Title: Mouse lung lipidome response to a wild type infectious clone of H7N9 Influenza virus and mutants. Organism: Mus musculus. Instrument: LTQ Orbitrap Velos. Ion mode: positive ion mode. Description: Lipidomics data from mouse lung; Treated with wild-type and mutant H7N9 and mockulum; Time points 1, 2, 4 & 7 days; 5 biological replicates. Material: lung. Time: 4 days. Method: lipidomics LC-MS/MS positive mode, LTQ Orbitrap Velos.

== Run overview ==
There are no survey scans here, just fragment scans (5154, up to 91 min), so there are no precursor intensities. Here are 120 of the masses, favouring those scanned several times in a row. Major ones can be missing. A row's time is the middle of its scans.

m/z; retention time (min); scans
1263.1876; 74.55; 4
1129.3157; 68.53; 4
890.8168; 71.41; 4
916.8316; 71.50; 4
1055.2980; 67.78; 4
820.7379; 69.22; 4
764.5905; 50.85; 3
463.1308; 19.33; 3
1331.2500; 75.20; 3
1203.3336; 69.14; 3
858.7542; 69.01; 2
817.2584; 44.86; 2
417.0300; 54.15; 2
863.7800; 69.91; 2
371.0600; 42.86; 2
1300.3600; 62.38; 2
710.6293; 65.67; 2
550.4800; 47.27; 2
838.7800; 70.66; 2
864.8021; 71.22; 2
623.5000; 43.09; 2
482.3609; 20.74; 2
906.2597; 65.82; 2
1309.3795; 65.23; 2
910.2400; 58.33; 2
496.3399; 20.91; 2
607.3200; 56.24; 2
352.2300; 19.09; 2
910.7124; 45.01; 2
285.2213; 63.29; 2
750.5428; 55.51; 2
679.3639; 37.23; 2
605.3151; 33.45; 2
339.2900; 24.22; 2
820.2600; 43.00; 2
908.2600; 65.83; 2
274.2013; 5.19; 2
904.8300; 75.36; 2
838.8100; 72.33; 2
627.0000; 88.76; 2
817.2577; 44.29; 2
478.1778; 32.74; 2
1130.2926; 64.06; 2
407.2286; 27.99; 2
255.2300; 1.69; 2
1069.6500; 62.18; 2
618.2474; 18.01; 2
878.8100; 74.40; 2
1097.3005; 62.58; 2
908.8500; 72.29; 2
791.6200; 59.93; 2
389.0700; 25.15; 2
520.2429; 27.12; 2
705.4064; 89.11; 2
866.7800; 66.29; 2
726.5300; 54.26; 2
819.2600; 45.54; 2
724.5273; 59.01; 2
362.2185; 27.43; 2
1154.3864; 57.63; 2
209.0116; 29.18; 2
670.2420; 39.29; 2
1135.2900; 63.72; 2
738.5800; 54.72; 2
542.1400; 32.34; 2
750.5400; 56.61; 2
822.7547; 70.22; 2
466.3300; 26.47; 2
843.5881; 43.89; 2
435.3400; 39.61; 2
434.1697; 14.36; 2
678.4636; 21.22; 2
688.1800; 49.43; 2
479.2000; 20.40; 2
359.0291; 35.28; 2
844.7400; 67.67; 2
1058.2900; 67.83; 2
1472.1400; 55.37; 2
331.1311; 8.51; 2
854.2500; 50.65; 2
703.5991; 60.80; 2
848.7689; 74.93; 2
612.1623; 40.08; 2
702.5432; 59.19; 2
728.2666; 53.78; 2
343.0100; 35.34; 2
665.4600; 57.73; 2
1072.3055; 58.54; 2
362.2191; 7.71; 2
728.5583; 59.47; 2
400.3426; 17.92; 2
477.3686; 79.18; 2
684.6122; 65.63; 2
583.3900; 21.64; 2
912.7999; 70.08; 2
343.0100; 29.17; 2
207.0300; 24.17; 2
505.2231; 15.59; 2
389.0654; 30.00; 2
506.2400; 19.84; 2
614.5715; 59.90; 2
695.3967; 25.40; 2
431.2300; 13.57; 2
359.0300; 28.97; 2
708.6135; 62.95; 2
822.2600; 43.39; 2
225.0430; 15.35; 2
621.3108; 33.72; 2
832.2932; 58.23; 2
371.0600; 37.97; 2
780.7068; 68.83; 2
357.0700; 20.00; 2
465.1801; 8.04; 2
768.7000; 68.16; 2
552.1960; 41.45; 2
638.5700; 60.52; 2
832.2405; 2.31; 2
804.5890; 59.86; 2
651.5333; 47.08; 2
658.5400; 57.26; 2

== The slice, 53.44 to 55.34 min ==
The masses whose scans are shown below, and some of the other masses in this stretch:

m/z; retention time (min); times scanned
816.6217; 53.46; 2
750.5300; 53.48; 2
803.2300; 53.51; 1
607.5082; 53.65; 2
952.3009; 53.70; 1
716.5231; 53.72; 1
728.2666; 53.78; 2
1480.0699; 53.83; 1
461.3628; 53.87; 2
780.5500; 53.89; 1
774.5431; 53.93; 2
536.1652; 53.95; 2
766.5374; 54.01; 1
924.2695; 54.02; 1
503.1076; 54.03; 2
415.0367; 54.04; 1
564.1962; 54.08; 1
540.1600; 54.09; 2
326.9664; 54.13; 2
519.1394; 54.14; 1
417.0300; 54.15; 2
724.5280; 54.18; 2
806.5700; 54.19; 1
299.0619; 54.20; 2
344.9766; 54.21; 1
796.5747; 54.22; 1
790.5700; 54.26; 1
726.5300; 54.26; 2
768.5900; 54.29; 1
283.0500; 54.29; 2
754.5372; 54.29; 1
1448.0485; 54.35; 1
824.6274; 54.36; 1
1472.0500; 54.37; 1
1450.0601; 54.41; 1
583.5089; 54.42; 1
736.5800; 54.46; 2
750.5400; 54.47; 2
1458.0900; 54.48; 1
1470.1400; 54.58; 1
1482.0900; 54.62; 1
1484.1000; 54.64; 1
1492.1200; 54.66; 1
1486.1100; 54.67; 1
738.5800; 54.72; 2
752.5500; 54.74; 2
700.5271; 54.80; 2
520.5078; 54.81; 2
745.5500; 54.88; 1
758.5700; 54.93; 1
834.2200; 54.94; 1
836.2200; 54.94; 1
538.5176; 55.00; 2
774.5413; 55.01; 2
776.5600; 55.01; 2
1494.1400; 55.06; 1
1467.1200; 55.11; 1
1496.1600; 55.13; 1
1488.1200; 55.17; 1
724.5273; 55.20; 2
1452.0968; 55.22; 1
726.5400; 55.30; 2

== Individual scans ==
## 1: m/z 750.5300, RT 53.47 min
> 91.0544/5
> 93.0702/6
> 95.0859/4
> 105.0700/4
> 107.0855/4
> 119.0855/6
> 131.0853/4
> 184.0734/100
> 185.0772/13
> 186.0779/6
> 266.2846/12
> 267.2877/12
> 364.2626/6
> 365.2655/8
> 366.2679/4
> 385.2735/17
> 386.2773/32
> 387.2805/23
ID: Small ions: 119.0855 C9H11+, 93.0702 C7H9+, 91.0544 C7H7+. No confident formula. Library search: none.

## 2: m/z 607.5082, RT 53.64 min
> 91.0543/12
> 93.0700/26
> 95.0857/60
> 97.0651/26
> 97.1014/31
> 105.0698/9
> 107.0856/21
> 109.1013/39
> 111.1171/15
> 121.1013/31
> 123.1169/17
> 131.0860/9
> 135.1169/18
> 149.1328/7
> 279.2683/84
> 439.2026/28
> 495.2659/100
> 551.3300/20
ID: Best ion formula, uncertain: C41H67O3+. Confidence 0.58.
Annotated peaks:
- 91.0543 C7H7+
- 93.0700 C7H9+
- 95.0857 C7H11+
- 97.0651 C6H9O+
- 97.1014 C7H13+
- 105.0698 C8H9+
- 107.0856 C8H11+
- 109.1013 C8H13+
- 111.1171 C8H15+
- 121.1013 C9H13+
- 123.1169 C9H15+
- 131.0860 C10H11+
- 135.1169 C10H15+
- 149.1328 C11H17+
- 279.2683 C19H35O+

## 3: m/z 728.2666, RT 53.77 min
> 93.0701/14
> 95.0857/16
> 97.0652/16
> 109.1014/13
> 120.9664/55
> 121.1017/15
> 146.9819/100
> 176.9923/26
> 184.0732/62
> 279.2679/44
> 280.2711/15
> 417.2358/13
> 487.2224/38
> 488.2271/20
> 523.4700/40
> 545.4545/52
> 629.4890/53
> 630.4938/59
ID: Small ions: 121.1017 C9H13+, 109.1014 C8H13+, 97.0652 C6H9O+, 95.0857 C7H11+, 93.0701 C7H9+. No confident formula. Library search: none.

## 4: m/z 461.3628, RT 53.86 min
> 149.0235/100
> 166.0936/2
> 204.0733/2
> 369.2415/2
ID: Best ion formula, uncertain: C29H49O4+. Confidence 0.74.
Annotated peaks:
- 149.0235 C8H5O3+

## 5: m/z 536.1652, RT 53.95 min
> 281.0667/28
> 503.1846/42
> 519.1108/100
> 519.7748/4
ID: Likely siloxane background ion. A better scan would help confirm this. Confidence 0.93.

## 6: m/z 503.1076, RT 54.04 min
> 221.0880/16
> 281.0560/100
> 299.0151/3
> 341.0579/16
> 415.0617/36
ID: Likely siloxane background ion. A better scan would help confirm this. Confidence 0.93.

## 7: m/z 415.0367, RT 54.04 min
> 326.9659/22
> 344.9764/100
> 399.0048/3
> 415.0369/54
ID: Likely inorganic or metal-containing ion. Confidence 0.80.

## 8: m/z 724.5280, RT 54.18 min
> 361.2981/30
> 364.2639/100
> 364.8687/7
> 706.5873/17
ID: Best ion formula, uncertain: C41H75NO7P+. Confidence 0.72.
Annotated peaks:
- 361.2981 C23H39NO2+•
- 364.2639 C25H34NO+

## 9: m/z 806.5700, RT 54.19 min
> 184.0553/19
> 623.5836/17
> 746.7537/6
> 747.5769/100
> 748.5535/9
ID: Best ion formula, uncertain: C46H81NO8P+.

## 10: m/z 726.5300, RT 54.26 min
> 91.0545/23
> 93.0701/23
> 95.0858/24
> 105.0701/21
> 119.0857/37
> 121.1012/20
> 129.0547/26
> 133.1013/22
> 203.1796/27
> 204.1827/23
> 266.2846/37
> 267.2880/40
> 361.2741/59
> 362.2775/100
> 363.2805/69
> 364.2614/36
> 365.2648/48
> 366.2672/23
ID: Small ions: 133.1013 C10H13+, 121.1012 C9H13+, 119.0857 C9H11+, 105.0701 C8H9+, 95.0858 C7H11+, 93.0701 C7H9+, 91.0545 C7H7+. No confident formula. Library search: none.

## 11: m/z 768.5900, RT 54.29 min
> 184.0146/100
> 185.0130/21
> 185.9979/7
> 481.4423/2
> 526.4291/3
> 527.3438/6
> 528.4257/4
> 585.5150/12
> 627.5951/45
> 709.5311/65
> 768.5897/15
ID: Best ion formula, uncertain: C44H83NO7P+. A better scan would help confirm this.

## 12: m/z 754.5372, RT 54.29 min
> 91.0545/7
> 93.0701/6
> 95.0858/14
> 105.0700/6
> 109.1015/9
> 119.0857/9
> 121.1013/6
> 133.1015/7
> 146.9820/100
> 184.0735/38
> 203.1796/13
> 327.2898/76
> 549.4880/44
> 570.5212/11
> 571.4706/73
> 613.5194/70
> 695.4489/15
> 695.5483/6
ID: Ion formula C42H77NO8P+; adduct and structure open. Confidence 0.97. Class: Glycerophospholipids.
Annotated peaks:
- 91.0545 C7H7+
- 93.0701 C7H9+
- 95.0858 C7H11+
- 105.0700 C8H9+
- 109.1015 C8H13+
- 119.0857 C9H11+
- 121.1013 C9H13+
- 133.1015 C10H13+
- 184.0735 C5H15NO4P+
- 203.1796 C15H23+
- 327.2898 C20H39O3+
- 549.4880 C35H65O4+
- 571.4706 C37H63O4+ (loss of C5H14NO4P)
- 613.5194 C40H69O4+ (loss of C2H8NO4P)

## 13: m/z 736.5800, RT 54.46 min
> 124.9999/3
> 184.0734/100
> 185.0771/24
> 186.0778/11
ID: Tentatively the lipid PC O-32:0;O (C40H82NO8P, [M+H]+). Confidence 0.83.
Annotated peaks:
- 184.0734 C5H15NO4P+

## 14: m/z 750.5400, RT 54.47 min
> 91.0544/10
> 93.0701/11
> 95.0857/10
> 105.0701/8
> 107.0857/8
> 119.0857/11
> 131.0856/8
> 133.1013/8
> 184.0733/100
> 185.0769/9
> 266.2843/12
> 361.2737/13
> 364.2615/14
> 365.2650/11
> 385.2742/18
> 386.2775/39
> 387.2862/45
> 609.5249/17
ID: Best ion formula, uncertain: C43H77NO7P+. A better scan would help confirm this. Confidence 0.71.
Annotated peaks:
- 91.0544 C7H7+
- 93.0701 C7H9+
- 95.0857 C7H11+
- 105.0701 C8H9+
- 107.0857 C8H11+
- 119.0857 C9H11+
- 131.0856 C10H11+
- 133.1013 C10H13+
- 184.0733 C5H15NO4P+
- 266.2843 C18H36N+
- 361.2737 C23H37O3+
- 364.2615 C18H39NO4P+
- 385.2742 C25H37O3+
- 609.5249 C41H69O3+ (loss of C2H8NO4P)

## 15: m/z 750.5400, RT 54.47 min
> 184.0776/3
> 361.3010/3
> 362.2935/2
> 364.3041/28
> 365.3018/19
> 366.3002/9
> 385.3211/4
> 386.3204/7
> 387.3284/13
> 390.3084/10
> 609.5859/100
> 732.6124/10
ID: Best ion formula, uncertain: C43H77NO7P+. A better scan would help confirm this. Confidence 0.89.
Annotated peaks:
- 366.3002 C22H40NO3+
- 387.3284 C26H43O2+

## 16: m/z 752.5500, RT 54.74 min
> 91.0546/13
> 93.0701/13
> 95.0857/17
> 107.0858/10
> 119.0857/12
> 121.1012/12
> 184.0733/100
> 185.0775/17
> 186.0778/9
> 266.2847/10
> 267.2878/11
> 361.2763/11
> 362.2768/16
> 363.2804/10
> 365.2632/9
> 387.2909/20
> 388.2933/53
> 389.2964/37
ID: Small ions: 121.1012 C9H13+, 119.0857 C9H11+, 107.0858 C8H11+, 95.0857 C7H11+, 93.0701 C7H9+, 91.0546 C7H7+. No confident formula. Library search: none.

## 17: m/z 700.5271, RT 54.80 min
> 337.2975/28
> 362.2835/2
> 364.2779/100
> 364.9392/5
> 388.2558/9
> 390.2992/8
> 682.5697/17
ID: Ion formula C39H75NO7P+; adduct and structure open. A better scan would help confirm this. Confidence 0.97.
Annotated peaks:
- 390.2992 C24H40NO3+

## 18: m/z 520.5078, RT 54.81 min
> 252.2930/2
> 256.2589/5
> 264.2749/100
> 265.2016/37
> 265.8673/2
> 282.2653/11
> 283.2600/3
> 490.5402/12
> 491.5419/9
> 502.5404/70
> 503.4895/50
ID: Ion formula C34H66NO2+; adduct and structure open. A better scan would help confirm this. Some main peaks are unassigned, so the spectrum may be mixed.

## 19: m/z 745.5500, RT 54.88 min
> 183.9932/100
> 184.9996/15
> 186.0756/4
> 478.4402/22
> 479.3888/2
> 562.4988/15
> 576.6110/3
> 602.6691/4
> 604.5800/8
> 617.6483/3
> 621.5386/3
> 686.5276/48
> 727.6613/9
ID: Tentatively the lipid PC 32:3 (C40H74NO8P, [M+NH4]+). Confidence 0.52.
Annotated peaks:
- 183.9932 C7H5O4P+•
- 184.9996 C7H6O4P+
- 478.4402 C27H61NO3P+

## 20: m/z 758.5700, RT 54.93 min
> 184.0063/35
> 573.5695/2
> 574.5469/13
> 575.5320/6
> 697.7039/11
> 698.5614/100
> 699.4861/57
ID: Tentatively the lipid PC 34:2 (C42H80NO8P, [M+H]+). Confidence 0.66.

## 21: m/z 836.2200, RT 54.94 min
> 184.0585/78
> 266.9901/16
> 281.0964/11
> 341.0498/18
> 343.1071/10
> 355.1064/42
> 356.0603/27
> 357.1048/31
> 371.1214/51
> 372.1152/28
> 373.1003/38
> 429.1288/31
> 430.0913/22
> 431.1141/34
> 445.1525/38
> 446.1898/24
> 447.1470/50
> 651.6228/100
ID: Likely siloxane background ion. A better scan would help confirm this. Confidence 0.93.

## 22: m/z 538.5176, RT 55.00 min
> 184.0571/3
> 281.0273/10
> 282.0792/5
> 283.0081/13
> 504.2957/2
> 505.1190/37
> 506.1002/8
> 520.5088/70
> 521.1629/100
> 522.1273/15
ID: Best ion formula, uncertain: C34H68NO3+. Some main peaks are unassigned, so the spectrum may be mixed.

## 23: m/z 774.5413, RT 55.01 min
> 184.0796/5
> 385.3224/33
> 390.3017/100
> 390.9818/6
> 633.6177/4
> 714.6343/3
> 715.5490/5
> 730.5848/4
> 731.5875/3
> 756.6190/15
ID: Tentatively the lipid PE 40:6 (C45H78NO8P, [M+H-H2O]+). Confidence 0.60.
Annotated peaks:
- 390.3017 C24H40NO3+

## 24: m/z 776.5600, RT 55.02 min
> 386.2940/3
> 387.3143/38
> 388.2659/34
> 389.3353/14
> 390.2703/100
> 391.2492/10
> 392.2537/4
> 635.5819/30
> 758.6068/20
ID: Best ion formula, uncertain: C45H79NO7P+. Confidence 0.72.
Annotated peaks:
- 387.3143 C25H41NO2+•
- 388.2659 C27H34NO+

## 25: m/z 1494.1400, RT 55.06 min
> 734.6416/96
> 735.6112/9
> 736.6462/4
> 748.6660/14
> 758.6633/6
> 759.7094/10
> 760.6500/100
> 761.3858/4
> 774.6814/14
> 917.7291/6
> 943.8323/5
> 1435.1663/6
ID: Best ion formula, uncertain: C80H164N2NaO16P2+. Another ion of the same compound would help confirm this. Some main peaks are unassigned, so the spectrum may be mixed.

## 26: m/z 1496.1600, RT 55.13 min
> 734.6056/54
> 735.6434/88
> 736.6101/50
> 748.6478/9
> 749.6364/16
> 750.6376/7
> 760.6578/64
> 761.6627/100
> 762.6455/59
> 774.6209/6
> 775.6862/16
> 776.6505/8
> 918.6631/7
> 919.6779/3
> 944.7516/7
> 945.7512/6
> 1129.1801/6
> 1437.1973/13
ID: Best ion formula, uncertain: C82H165N2O16P2+. Another ion of the same compound would help confirm this. Some main peaks are unassigned, so the spectrum may be mixed.

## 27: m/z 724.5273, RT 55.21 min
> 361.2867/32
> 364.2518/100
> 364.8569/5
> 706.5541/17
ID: Best ion formula, uncertain: C41H75NO7P+. Confidence 0.60.
Annotated peaks:
- 361.2867 C20H42O3P+

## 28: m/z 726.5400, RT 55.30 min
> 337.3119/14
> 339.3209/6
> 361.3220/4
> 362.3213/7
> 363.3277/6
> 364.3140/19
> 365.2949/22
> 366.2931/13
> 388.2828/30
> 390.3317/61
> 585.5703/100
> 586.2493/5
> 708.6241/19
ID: Best ion formula, uncertain: C41H77NO7P+. A better scan would help confirm this.

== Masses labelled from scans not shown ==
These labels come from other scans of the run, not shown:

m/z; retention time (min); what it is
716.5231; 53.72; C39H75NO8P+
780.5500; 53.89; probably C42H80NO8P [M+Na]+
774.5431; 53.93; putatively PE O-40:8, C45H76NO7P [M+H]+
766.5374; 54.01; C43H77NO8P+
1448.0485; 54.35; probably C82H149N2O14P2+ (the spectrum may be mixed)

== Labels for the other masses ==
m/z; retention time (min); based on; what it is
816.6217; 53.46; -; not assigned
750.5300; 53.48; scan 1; not assigned
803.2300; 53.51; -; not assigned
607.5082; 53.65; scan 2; tentatively C41H67O3+
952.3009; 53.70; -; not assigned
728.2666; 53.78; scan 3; not assigned
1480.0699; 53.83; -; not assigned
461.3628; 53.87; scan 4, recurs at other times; tentatively C29H49O4+ (perhaps background, or a peak's tail)
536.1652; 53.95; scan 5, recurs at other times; probably a siloxane background ion (perhaps background, or a peak's tail)
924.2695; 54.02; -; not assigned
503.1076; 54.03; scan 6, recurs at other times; probably a siloxane background ion (perhaps background, or a peak's tail)
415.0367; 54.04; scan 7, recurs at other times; probably an inorganic or metal-containing ion (perhaps background, or a peak's tail)
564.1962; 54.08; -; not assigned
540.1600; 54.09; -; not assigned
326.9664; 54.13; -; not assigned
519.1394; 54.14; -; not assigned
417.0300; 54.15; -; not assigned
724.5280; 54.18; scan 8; tentatively C41H75NO7P+
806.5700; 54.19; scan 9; tentatively C46H81NO8P+
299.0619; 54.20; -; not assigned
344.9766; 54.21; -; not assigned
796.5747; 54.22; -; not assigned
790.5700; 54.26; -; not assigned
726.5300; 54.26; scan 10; not assigned
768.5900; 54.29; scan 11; tentatively C44H83NO7P+
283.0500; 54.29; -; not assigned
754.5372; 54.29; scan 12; C42H77NO8P+
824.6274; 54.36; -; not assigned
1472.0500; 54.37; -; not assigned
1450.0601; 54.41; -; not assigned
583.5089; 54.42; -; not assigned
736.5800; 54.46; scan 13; tentatively PC O-32:0;O, C40H82NO8P [M+H]+
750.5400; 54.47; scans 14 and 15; tentatively C43H77NO7P+
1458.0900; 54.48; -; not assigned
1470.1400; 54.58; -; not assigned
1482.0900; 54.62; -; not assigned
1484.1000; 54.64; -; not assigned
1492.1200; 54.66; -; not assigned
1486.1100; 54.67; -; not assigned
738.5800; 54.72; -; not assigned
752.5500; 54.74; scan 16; not assigned
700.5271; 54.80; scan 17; probably C39H75NO7P+
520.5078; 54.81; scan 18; probably C34H66NO2+ (the spectrum may be mixed)
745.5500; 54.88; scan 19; tentatively PC 32:3, C40H74NO8P [M+NH4]+
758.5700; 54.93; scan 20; tentatively PC 34:2, C42H80NO8P [M+H]+
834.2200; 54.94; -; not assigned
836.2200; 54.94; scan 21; probably a siloxane background ion
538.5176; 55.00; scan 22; tentatively C34H68NO3+ (the spectrum may be mixed)
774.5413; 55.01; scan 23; tentatively PE 40:6, C45H78NO8P [M+H-H2O]+
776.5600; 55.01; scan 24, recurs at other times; tentatively C45H79NO7P+ (perhaps background, or a peak's tail)
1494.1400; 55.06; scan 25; tentatively C80H164N2NaO16P2+ (the spectrum may be mixed)
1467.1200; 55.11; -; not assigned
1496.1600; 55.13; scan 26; tentatively C82H165N2O16P2+ (the spectrum may be mixed)
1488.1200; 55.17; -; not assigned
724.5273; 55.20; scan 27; tentatively C41H75NO7P+
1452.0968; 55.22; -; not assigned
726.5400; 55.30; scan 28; tentatively C41H77NO7P+